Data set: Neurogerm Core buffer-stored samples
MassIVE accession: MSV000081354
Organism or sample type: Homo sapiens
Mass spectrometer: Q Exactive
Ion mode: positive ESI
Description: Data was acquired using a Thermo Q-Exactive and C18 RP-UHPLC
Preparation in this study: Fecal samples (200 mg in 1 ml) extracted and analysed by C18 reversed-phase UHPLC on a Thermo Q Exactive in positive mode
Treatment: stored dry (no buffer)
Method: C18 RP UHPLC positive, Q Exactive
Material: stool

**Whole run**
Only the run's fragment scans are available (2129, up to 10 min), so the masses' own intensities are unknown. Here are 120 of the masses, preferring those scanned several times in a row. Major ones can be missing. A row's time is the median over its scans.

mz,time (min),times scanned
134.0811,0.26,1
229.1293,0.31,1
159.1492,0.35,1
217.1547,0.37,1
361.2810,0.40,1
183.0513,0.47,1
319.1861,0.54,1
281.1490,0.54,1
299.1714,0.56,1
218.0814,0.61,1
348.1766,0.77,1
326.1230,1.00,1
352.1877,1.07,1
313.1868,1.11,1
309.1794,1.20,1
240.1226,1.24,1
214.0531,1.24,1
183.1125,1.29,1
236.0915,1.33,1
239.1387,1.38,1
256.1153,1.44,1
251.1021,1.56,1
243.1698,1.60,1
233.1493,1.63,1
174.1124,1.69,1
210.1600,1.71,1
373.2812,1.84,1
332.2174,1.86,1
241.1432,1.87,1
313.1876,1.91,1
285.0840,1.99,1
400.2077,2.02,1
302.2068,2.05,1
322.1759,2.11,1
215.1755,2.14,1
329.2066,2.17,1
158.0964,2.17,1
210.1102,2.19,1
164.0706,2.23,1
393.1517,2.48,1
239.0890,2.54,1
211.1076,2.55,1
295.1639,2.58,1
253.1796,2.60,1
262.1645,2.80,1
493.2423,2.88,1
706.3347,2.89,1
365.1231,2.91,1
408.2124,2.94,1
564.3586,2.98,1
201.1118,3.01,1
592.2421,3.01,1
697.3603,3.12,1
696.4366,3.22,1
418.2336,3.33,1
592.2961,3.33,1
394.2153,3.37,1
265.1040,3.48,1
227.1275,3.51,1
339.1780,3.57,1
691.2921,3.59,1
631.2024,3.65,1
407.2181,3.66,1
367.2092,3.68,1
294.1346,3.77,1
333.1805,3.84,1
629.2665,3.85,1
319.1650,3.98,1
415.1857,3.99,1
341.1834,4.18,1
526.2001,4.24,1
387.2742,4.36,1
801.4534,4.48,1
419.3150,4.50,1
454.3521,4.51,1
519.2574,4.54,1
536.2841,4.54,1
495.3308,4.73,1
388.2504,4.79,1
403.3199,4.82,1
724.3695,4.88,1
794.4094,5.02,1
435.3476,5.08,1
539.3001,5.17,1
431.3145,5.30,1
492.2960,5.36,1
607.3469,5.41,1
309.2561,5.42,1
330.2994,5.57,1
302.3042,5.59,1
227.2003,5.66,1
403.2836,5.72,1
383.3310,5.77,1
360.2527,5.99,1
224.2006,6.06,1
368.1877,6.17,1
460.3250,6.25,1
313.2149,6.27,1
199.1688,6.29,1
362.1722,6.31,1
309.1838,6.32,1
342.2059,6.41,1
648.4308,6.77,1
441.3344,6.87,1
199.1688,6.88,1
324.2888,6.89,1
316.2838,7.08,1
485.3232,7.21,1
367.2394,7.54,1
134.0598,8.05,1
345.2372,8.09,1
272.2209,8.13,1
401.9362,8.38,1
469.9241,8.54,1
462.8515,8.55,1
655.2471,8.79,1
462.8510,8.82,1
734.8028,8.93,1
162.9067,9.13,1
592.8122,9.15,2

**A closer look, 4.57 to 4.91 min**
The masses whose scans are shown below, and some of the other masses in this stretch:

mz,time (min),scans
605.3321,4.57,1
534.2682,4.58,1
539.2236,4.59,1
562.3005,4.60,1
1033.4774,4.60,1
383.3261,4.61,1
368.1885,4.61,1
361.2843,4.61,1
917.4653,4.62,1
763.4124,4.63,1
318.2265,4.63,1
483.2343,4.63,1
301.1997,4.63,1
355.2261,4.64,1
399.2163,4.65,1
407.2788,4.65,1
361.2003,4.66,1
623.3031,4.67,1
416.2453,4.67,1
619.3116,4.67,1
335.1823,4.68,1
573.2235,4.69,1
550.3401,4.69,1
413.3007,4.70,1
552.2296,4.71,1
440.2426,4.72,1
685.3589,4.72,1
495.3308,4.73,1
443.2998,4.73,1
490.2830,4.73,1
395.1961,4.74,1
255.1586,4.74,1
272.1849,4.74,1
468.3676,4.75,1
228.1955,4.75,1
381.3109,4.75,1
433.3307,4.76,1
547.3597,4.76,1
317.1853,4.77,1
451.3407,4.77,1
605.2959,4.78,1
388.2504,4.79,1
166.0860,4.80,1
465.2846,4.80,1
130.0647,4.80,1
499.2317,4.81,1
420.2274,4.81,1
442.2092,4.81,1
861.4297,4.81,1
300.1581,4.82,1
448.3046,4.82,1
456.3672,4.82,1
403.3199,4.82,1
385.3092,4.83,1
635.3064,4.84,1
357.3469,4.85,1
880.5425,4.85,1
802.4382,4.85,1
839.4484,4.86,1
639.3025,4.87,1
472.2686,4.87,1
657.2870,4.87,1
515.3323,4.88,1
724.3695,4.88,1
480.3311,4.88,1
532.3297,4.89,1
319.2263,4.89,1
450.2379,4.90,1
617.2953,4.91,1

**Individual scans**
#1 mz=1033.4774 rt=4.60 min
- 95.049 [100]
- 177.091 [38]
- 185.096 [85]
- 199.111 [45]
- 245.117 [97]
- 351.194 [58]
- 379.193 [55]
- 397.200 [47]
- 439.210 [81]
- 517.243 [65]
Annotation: Composition C56H73O18+; not identified further.
Peaks:
- 95.049 C6H7O+
- 177.091 C11H13O2+
- 185.096 C13H13O+
- 199.111 C14H15O+
- 245.117 C15H17O3+
- 351.194 C23H27O3+
- 397.200 C24H29O5+
- 439.210 C26H31O6+
- 517.243 C28H37O9+

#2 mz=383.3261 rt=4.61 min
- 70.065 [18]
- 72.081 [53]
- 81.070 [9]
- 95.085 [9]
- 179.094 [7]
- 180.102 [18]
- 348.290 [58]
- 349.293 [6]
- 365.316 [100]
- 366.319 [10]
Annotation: Likely formula C22H42N2O3 ([M+H]+, ion C22H43N2O3+).
Peaks:
- 70.065 C4H8N+
- 72.081 C4H10N+
- 81.070 C6H9+
- 95.085 C7H11+
- 180.102 C10H14NO2+
- 348.290 C22H38NO2+ (loss of H2O + NH3)
- 365.316 C22H41N2O2+ (loss of H2O)

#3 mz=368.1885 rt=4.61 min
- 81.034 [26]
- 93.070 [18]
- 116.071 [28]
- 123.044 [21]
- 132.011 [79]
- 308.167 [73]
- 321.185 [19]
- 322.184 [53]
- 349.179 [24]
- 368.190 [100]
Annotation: Likely formula C19H29NO4S ([M+H]+, ion C19H30NO4S+).
Peaks:
- 81.034 C5H5O+
- 93.070 C7H9+
- 116.071 C5H10NO2+
- 123.044 C7H7O2+
- 132.011 C4H6NO2S+
- 308.167 C17H26NO2S+ (loss of C2H4O2)
- 322.184 C18H28NO2S+ (loss of CH2O2)
- 368.190 C19H30NO4S+ precursor

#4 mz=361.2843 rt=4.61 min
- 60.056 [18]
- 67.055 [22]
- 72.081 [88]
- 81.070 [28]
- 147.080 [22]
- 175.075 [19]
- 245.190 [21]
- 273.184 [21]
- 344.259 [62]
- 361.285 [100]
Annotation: Composition C22H37N2O2+; not identified further.
Peaks:
- 67.055 C5H7+
- 72.081 C4H10N+
- 81.070 C6H9+
- 147.080 C10H11O+
- 175.075 C11H11O2+
- 245.190 C17H25O+
- 273.184 C18H25O2+ (loss of C4H12N2)
- 344.259 C22H34NO2+ (loss of NH3)
- 361.285 C22H37N2O2+ precursor

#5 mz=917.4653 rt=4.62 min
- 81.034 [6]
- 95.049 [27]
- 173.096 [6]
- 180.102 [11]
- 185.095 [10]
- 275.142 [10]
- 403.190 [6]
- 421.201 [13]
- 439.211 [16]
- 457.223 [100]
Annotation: Tentative composition C52H69O14+.
Peaks:
- 81.034 C5H5O+
- 95.049 C6H7O+
- 173.096 C12H13O+
- 185.095 C13H13O+
- 275.142 C20H19O+
- 403.190 C26H27O4+
- 421.201 C26H29O5+
- 439.211 C26H31O6+
- 457.223 C26H33O7+

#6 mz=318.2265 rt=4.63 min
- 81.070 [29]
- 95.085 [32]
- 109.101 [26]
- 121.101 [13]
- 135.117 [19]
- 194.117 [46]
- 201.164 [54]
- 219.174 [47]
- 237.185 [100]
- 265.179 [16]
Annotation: Likely formula C16H28O5 ([M+NH4]+, ion C16H32NO5+).
Peaks:
- 81.070 C6H9+
- 95.085 C7H11+
- 109.101 C8H13+
- 121.101 C9H13+
- 135.117 C10H15+
- 201.164 C15H21+
- 219.174 C15H23O+
- 237.185 C15H25O2+
- 265.179 C16H25O3+ (loss of 2 H2O + NH3)

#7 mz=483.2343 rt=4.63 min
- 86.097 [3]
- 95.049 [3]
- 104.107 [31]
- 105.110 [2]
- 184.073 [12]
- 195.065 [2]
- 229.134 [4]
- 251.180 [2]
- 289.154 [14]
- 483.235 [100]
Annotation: Fragments with one fitting formula: 104.107 C5H14NO+, 95.049 C6H7O+, 86.097 C5H12N+. Commonly read as 104.107 (choline), though other structures fit.

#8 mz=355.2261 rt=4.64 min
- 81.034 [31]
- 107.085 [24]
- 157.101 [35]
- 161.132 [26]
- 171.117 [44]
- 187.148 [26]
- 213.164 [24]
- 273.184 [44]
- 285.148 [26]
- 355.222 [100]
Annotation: Fragments with one fitting formula: 171.117 C13H15+, 161.132 C12H17+, 157.101 C12H13+, 107.085 C8H11+, 81.034 C5H5O+.

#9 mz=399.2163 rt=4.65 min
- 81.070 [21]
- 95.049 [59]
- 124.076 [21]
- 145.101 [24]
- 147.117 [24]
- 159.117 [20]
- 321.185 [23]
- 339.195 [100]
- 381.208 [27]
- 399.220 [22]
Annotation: Formula only (level 4): ion C24H31O5+; adduct uncertain.
Peaks:
- 81.070 C6H9+
- 95.049 C6H7O+
- 145.101 C11H13+
- 147.117 C11H15+
- 159.117 C12H15+
- 321.185 C22H25O2+ (loss of C2H6O3)
- 339.195 C22H27O3+ (loss of C2H4O2)
- 381.208 C24H29O4+ (loss of H2O)
- 399.220 C24H31O5+ precursor

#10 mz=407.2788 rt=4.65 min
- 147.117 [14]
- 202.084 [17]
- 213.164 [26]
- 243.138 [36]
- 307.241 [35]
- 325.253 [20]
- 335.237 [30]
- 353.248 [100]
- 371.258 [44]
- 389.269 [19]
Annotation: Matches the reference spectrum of 3-alpha-7-beta-12-keto. Formula C24H38O5, ion [M+H]+, structure CC(CCC(=O)O)C1CCC2C3C(O)CC4CC(O)CCC4(C)C3CC(=O)C12C.
Peaks:
- 147.117 C11H15+
- 213.164 C16H21+
- 307.241 C23H31+
- 325.253 C23H33O+
- 335.237 C24H31O+
- 353.248 C24H33O2+ (loss of 3 H2O)
- 371.258 C24H35O3+ (loss of 2 H2O)
- 389.269 C24H37O4+ (loss of H2O)

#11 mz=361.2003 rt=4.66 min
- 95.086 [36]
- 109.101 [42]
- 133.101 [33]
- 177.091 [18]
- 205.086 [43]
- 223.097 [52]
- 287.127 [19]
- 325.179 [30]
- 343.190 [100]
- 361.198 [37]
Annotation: Composition C21H29O5+; not identified further.
Peaks:
- 95.086 C7H11+
- 109.101 C8H13+
- 133.101 C10H13+
- 177.091 C11H13O2+
- 205.086 C12H13O3+
- 223.097 C12H15O4+
- 287.127 C17H19O4+ (loss of C4H10O)
- 325.179 C21H25O3+ (loss of 2 H2O)
- 343.190 C21H27O4+ (loss of H2O)
- 361.198 C21H29O5+ precursor

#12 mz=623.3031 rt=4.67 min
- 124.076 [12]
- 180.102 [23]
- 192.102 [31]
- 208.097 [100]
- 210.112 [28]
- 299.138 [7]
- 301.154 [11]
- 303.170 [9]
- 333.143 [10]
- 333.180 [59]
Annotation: Fragments with one fitting formula: 124.076 C7H10NO+.

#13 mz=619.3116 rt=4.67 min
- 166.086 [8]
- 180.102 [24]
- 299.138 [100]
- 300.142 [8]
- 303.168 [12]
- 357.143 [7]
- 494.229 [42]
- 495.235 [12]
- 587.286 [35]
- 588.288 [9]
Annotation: Likely formula C34H42N4O7 ([M+H]+, ion C34H43N4O7+). Likely class: Tetrapyrroles and derivatives.
Peaks:
- 166.086 C9H12NO2+
- 180.102 C10H14NO2+
- 299.138 C17H19N2O3+
- 357.143 C19H21N2O5+
- 494.229 C27H32N3O6+
- 587.286 C33H39N4O6+ (loss of CH4O)
Possible structures for C34H42N4O7 [M+H]+ (probability):
- CCC1=C(C)C(C=c2[nH]c(=Cc3[nH]c(C=C4NC(=O)C(C)C4C(C)OC)c(C)c3CCC(=O)O)c(CCC(=O)O)c2C)=NC1=O: 0.40
- something else: 0.60

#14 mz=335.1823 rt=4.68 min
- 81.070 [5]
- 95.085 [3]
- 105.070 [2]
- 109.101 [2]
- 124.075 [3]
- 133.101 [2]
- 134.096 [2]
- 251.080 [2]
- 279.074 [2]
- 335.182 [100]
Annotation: Tentative composition C17H28NaO5+. Another ion of the same compound would help confirm this.
Peaks:
- 81.070 C6H9+
- 95.085 C7H11+
- 105.070 C8H9+
- 109.101 C8H13+
- 133.101 C10H13+
- 335.182 C17H28NaO5+ precursor

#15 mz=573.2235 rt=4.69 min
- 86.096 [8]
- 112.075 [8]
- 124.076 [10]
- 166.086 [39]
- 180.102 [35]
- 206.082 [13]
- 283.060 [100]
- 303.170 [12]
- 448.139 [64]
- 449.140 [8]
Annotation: Fragments with one fitting formula: 124.076 C7H10NO+, 86.096 C5H12N+.

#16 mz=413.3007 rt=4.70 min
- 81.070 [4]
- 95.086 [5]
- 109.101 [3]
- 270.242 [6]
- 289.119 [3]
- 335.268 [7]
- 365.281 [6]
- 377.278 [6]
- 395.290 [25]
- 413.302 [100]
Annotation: Tentative composition C22H41N2O5+.
Peaks:
- 81.070 C6H9+
- 95.086 C7H11+
- 109.101 C8H13+
- 270.242 C16H32NO2+
- 335.268 C20H35N2O2+ (loss of C2H6O3)
- 365.281 C21H37N2O3+ (loss of CH4O2)
- 377.278 C22H37N2O3+ (loss of 2 H2O)
- 395.290 C22H39N2O4+ (loss of H2O)
- 413.302 C22H41N2O5+ precursor
Possible structures for C22H37NO5 [M+NH4]+ (probability):
- CC1(CO)C(O)CCC2(C)C1CCC1CC3CC12CCC3(O)COC(=O)CN: 0.32
- something else: 0.68

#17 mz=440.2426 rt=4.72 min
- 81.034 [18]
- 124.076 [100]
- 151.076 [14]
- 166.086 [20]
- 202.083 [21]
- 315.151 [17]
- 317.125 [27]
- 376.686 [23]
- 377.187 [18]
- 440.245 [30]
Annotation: Composition C26H34NO5+; not identified further. Another ion of the same compound would help confirm this.
Peaks:
- 81.034 C5H5O+
- 124.076 C7H10NO+
- 151.076 C9H11O2+
- 166.086 C9H12NO2+
- 317.125 C17H19NO5+•
- 440.245 C26H34NO5+ precursor

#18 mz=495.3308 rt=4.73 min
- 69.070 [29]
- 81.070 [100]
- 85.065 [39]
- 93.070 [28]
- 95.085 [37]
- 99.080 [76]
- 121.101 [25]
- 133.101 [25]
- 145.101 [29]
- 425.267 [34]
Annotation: Composition C28H47O7+; not identified further.
Peaks:
- 69.070 C5H9+
- 81.070 C6H9+
- 85.065 C5H9O+
- 93.070 C7H9+
- 95.085 C7H11+
- 99.080 C6H11O+
- 121.101 C9H13+
- 133.101 C10H13+
- 145.101 C11H13+
- 425.267 C27H37O4+
Possible structures for C28H46O7 [M+H]+ (probability):
- Pladienolide A, CCC(O)C(C)C1OC1CC(C)C=CC=C(C)C1OC(=O)CC(O)CCC(C)(O)C(O)C=CC1C: 0.10
- CCC(O)C(C)C1OC1CC(C)C=CC=CC1OC(=O)C(C)C(O)CCC(C)(O)C(O)C=CC1C: 0.07
- CCC(O)C(C)C1OC1CC(C)(O)C=CC=C(C)C1OC(=O)CC(O)CCC(C)(O)CC=CC1C: 0.04
- CCC(O)C(C)C1OC1CC(C)C=CC=C(C)C1OC(=O)CC(O)CCC(C)(O)CCC(=O)C1C: 0.03
- something else: 0.76

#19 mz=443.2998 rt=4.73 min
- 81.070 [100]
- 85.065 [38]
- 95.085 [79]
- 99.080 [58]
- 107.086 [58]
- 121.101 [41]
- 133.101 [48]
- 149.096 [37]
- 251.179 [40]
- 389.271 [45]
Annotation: Best formula C24H42O7 as [M+H]+; not identified further.
Peaks:
- 81.070 C6H9+
- 85.065 C5H9O+
- 95.085 C7H11+
- 99.080 C6H11O+
- 107.086 C8H11+
- 121.101 C9H13+
- 133.101 C10H13+
- 149.096 C10H13O+

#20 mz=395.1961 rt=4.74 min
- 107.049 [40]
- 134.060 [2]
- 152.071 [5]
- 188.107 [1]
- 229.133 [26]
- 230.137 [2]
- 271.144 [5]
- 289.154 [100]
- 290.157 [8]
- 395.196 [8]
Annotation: Likely formula C23H26N2O4 ([M+H]+, ion C23H27N2O4+).
Peaks:
- 107.049 C7H7O+
- 152.071 C8H10NO2+
- 229.133 C14H17N2O+
- 271.144 C16H19N2O2+
- 289.154 C16H21N2O3+
- 395.196 C23H27N2O4+ precursor

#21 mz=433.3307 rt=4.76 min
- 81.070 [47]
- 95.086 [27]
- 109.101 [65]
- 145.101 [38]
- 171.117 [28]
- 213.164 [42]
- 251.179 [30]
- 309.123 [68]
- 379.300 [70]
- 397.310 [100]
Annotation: Composition C27H45O4+; not identified further.
Peaks:
- 81.070 C6H9+
- 95.086 C7H11+
- 109.101 C8H13+
- 145.101 C11H13+
- 171.117 C13H15+
- 213.164 C16H21+
- 379.300 C27H39O+ (loss of 3 H2O)
- 397.310 C27H41O2+ (loss of 2 H2O)

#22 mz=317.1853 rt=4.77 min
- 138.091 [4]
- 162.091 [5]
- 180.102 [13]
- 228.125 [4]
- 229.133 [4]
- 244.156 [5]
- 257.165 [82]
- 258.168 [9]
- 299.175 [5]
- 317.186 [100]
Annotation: Likely formula C18H24N2O3 ([M+H]+, ion C18H25N2O3+). Likely class: Tetrapyrroles and derivatives.
Peaks:
- 138.091 C8H12NO+
- 162.091 C10H12NO+
- 180.102 C10H14NO2+
- 229.133 C14H17N2O+ (loss of C4H8O2)
- 257.165 C16H21N2O+ (loss of C2H4O2)
- 299.175 C18H23N2O2+ (loss of H2O)
- 317.186 C18H25N2O3+ precursor

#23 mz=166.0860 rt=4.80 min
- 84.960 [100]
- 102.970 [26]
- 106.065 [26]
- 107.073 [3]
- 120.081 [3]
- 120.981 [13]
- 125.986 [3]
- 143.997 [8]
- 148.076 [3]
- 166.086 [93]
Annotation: Composition C9H12NO2+; not identified further. Much of the strong signal is not assigned to this ion.

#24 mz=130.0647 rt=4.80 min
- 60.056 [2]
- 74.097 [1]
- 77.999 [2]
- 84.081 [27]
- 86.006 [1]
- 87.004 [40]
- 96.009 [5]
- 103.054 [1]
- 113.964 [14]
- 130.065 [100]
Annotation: Tentative composition C9H8N+. This spectrum alone may not be enough to confirm it.

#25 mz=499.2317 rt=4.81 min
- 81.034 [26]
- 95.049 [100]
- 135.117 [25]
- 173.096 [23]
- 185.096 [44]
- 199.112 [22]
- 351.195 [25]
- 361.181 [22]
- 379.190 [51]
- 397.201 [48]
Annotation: Composition C28H35O8+; not identified further.
Peaks:
- 81.034 C5H5O+
- 95.049 C6H7O+
- 135.117 C10H15+
- 173.096 C12H13O+
- 185.096 C13H13O+
- 199.112 C14H15O+
- 351.195 C23H27O3+
- 361.181 C24H25O3+
- 379.190 C24H27O4+
- 397.201 C24H29O5+

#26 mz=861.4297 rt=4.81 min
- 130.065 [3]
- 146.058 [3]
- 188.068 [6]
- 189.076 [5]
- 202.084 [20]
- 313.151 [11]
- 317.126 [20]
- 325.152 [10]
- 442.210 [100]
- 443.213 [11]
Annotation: Tentative composition C50H58N6NaO6+.
Peaks:
- 188.068 C9H11NNaO2+
- 189.076 C8H13O5+
- 202.084 C10H13NNaO2+

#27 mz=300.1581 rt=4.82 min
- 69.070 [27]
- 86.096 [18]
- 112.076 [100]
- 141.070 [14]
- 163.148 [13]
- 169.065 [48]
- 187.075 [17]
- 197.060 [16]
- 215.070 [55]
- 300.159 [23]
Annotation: Likely formula C18H21NO3 ([M+H]+, ion C18H22NO3+).
Peaks:
- 69.070 C5H9+
- 86.096 C5H12N+
- 112.076 C6H10NO+
- 141.070 C11H9+
- 163.148 C12H19+
- 169.065 C12H9O+
- 187.075 C12H11O2+
- 197.060 C13H9O2+
- 215.070 C13H11O3+ (loss of C5H11N)
- 300.159 C18H22NO3+ precursor
Possible structures for C18H21NO3 [M+H]+ (probability):
- O=C(C=CC=CC=Cc1ccc(O)c(O)c1)N1CCCCC1: 0.45
- O=C(CC=CC=Cc1ccc2c(c1)OCO2)N1CCCCC1: 0.09
- something else: 0.46

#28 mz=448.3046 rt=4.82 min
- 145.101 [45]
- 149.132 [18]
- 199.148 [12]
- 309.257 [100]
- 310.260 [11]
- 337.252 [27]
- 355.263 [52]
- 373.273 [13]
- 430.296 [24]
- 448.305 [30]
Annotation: Composition C26H42NO5+; not identified further.
Peaks:
- 145.101 C11H13+
- 149.132 C11H17+
- 199.148 C15H19+
- 309.257 C23H33+
- 337.252 C24H33O+
- 355.263 C24H35O2+ (loss of C2H7NO3)
- 373.273 C24H37O3+ (loss of C2H5NO2)
- 430.296 C26H40NO4+ (loss of H2O)
- 448.305 C26H42NO5+ precursor

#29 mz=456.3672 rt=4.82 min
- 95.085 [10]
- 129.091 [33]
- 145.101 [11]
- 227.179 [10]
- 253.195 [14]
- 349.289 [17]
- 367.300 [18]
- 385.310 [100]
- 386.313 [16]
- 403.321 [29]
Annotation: [M+NH4]+ of C26H46O5; a weak lead is CC(O)C(O)CCC(C)C1CCC2C3C(O)CC4CC(O)CCC4(C)C3CC(O)C12C or something close to it.
Peaks:
- 95.085 C7H11+
- 129.091 C7H13O2+
- 145.101 C11H13+
- 227.179 C17H23+
- 367.300 C26H39O+
- 385.310 C26H41O2+
- 403.321 C26H43O3+ (loss of 2 H2O + NH3)
Possible structures for C26H46O5 [M+NH4]+ (probability):
- CC(O)C(O)CCC(C)C1CCC2C3C(O)CC4CC(O)CCC4(C)C3CC(O)C12C: 0.22
- CC(CCC(O)CCO)C1CCC2C3C(O)CC4CC(O)CCC4(C)C3CC(O)C12C: 0.13
- something else: 0.65

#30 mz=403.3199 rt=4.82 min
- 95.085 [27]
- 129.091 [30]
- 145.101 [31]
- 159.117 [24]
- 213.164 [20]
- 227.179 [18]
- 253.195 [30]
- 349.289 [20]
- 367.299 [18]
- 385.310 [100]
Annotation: Appears at about the same time as scan 29, and together they fit one molecule, C26H46O5, as [M+NH4]+ there and [M+H-2H2O]+ here. That would make the ion C26H43O3+.
Peaks:
- 95.085 C7H11+
- 129.091 C7H13O2+
- 145.101 C11H13+
- 159.117 C12H15+
- 213.164 C16H21+
- 227.179 C17H23+
- 349.289 C26H37+ (loss of 3 H2O)
- 367.299 C26H39O+ (loss of 2 H2O)
- 385.310 C26H41O2+ (loss of H2O)

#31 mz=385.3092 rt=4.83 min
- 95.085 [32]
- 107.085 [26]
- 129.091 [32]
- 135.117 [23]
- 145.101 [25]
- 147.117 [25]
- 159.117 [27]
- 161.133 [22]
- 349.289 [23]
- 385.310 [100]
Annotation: Composition C26H41O2+; not identified further.
Peaks:
- 95.085 C7H11+
- 107.085 C8H11+
- 129.091 C7H13O2+
- 135.117 C10H15+
- 145.101 C11H13+
- 147.117 C11H15+
- 159.117 C12H15+
- 161.133 C12H17+
- 349.289 C26H37+ (loss of 2 H2O)
- 385.310 C26H41O2+ precursor

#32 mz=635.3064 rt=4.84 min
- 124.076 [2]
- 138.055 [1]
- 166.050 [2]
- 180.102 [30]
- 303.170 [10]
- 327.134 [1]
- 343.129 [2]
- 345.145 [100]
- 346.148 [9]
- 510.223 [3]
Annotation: Likely formula C34H42N4O8 ([M+H]+, ion C34H43N4O8+).
Peaks:
- 180.102 C10H14NO2+
- 303.170 C17H23N2O3+
- 345.145 C18H21N2O5+

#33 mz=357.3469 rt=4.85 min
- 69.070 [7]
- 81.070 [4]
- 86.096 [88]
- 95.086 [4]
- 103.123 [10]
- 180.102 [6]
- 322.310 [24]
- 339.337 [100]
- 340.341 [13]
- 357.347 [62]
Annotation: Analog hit: 3-hydroxytetradecanoyl cadaverine | CCCCCCCCCCCC(O)CC(=O)NCCCCCN | [M+H]+ | delta +28.0313 | +C2H4. (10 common, 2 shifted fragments) That gives C21H44N2O2 ([M+H]+). Most simply C2H4 more (chain two carbons longer, or two methyls), position undetermined. Treat the relationship as a lead only.
Peaks:
- 69.070 C5H9+
- 81.070 C6H9+
- 86.096 C5H12N+
- 103.123 C5H15N2+
- 322.310 C21H40NO+ (loss of H2O + NH3)
- 339.337 C21H43N2O+ (loss of H2O)
- 357.347 C21H45N2O2+ precursor

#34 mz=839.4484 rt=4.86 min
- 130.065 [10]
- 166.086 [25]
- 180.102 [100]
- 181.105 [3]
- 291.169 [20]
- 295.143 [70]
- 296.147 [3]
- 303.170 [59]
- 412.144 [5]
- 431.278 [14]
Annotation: Tentative composition C50H59N6O6+. Another ion of the same compound would help confirm this.
Peaks:
- 130.065 C9H8N+
- 166.086 C9H12NO2+
- 180.102 C10H14NO2+
- 295.143 C18H19N2O2+
- 303.170 C17H23N2O3+
- 412.144 C28H18N3O+

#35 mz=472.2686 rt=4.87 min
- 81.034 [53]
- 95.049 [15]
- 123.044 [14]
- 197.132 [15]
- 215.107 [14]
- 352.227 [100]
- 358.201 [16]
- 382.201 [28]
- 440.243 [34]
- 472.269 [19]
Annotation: Likely formula C27H37NO6 ([M+H]+, ion C27H38NO6+).
Peaks:
- 81.034 C5H5O+
- 95.049 C6H7O+
- 123.044 C7H7O2+
- 197.132 C15H17+
- 215.107 C14H15O2+
- 352.227 C23H30NO2+
- 358.201 C21H28NO4+
- 382.201 C23H28NO4+ (loss of C4H10O2)
- 440.243 C26H34NO5+ (loss of CH4O)
- 472.269 C27H38NO6+ precursor

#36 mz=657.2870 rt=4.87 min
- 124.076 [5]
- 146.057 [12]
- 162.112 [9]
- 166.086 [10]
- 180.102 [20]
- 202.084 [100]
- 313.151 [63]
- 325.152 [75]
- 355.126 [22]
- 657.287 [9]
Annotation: Comes out with scan 32, and together they fit one molecule, C34H42N4O8, as [M+H]+ there and [M+Na]+ here. The ion is then C34H42N4NaO8+.
Peaks:
- 124.076 C7H10NO+
- 146.057 C7H9NNaO+
- 162.112 C7H16NO3+
- 166.086 C9H12NO2+
- 180.102 C10H14NO2+
- 202.084 C10H13NNaO2+
- 657.287 C34H42N4NaO8+ precursor

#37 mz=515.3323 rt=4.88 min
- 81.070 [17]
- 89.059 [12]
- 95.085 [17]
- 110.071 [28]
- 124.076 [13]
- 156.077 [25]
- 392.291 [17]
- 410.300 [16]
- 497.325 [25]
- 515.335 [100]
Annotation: Fragments with one fitting formula: 124.076 C7H10NO+, 110.071 C5H8N3+, 95.085 C7H11+, 89.059 C4H9O2+, 81.070 C6H9+. Commonly read as 110.071 (histidine immonium), 89.059 (polyethylene glycol unit), though other structures fit. Candidate ion formulas, none certain: C27H43N6O4+, score 0.12.

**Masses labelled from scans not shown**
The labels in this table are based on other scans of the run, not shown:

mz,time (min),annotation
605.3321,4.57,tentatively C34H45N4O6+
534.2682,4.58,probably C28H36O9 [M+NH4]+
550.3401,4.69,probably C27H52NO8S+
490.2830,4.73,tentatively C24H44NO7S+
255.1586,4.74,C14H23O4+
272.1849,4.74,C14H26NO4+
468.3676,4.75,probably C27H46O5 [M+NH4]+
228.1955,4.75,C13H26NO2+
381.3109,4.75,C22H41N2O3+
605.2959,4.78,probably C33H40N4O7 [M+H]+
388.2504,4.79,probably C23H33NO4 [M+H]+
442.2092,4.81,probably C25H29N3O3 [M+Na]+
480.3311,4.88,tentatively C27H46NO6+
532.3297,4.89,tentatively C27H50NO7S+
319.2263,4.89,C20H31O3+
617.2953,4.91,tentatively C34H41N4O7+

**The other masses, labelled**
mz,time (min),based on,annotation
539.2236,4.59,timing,probably [M+Na]+ of the molecule that gives 534.2682 (C28H36O9)
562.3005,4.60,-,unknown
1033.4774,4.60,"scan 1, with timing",probably [2M+H]+ of the molecule that gives 534.2682 (C28H36O9)
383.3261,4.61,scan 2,probably C22H42N2O3 [M+H]+
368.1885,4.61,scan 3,probably C19H29NO4S [M+H]+
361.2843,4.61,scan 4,C22H37N2O2+
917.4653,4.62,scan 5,tentatively C52H69O14+
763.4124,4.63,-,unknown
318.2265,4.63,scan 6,probably C16H28O5 [M+NH4]+
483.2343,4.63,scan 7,unknown
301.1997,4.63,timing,probably [M+H]+ of the molecule that gives 318.2265 (C16H28O5)
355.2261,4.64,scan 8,unknown
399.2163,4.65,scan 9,C24H31O5+
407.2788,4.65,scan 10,"putatively 3-alpha-7-beta-12-keto, C24H38O5 [M+H]+"
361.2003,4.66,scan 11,C21H29O5+
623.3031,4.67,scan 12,unknown
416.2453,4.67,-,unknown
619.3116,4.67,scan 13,probably C34H42N4O7 [M+H]+
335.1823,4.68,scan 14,tentatively C17H28NaO5+
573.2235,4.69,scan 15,unknown
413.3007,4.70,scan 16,tentatively C22H41N2O5+
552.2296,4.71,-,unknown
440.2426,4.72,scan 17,probably C26H34NO5+
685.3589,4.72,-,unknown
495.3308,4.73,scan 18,C28H47O7+
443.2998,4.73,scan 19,probably C24H42O7 [M+H]+
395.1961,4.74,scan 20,probably C23H26N2O4 [M+H]+
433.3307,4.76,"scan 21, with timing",probably [M+H-H2O]+ of the molecule that gives 468.3676 (C27H46O5)
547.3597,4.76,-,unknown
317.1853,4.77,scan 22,probably C18H24N2O3 [M+H]+
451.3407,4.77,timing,probably [M+H]+ of the molecule that gives 468.3676 (C27H46O5)
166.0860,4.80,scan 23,probably C9H12NO2+ (the spectrum may be mixed)
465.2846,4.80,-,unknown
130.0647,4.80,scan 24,tentatively C9H8N+
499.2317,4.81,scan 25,C28H35O8+
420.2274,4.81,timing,probably [M+H]+ of the molecule that gives 442.2092 (C25H29N3O3)
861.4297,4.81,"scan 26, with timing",probably [2M+Na]+ of the molecule that gives 442.2092 (C25H29N3O3)
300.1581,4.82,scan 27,probably C18H21NO3 [M+H]+
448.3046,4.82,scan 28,C26H42NO5+
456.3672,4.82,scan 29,"tentatively CC(O)C(O)CCC(C)C1CCC2C3C(O)CC4CC(O)CCC4(C)C3CC(O)C12C or an isomer, C26H46O5 [M+NH4]+"
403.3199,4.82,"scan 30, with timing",probably [M+H-2H2O]+ of the molecule that gives 456.3672 (C26H46O5)
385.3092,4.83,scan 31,C26H41O2+
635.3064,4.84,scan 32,probably C34H42N4O8 [M+H]+
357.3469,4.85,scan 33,probably C21H44N2O2 [M+H]+
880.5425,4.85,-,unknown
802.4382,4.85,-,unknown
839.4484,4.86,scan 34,tentatively C50H59N6O6+
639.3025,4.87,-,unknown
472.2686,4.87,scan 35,probably C27H37NO6 [M+H]+
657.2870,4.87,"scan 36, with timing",probably [M+Na]+ of the molecule that gives 635.3064 (C34H42N4O8)
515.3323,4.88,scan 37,unknown
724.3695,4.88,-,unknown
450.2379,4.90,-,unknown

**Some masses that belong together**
- At 4.58 min, 3 masses probably come from one molecule, C28H36O9: 534.2682 [M+NH4]+, 539.2236 [M+Na]+ and 1033.4774 [2M+H]+.
- At 4.63 min, 2 masses probably come from one molecule, C16H28O5: 318.2265 [M+NH4]+ and 301.1997 [M+H]+.
- At 4.75 min, 3 masses probably come from one molecule, C27H46O5: 468.3676 [M+NH4]+, 451.3407 [M+H]+ and 433.3307 [M+H-H2O]+.
- At 4.81 min, 3 masses probably come from one molecule, C25H29N3O3: 442.2092 [M+Na]+, 420.2274 [M+H]+ and 861.4297 [2M+Na]+.
- At 4.82 min, 2 masses probably come from one molecule, tentatively CC(O)C(O)CCC(C)C1CCC2C3C(O)CC4CC(O)CCC4(C)C3CC(O)C12C or an isomer (C26H46O5): 456.3672 [M+NH4]+ and 403.3199 [M+H-2H2O]+.
- At 4.84 min, 2 masses probably come from one molecule, C34H42N4O8: 635.3064 [M+H]+ and 657.2870 [M+Na]+.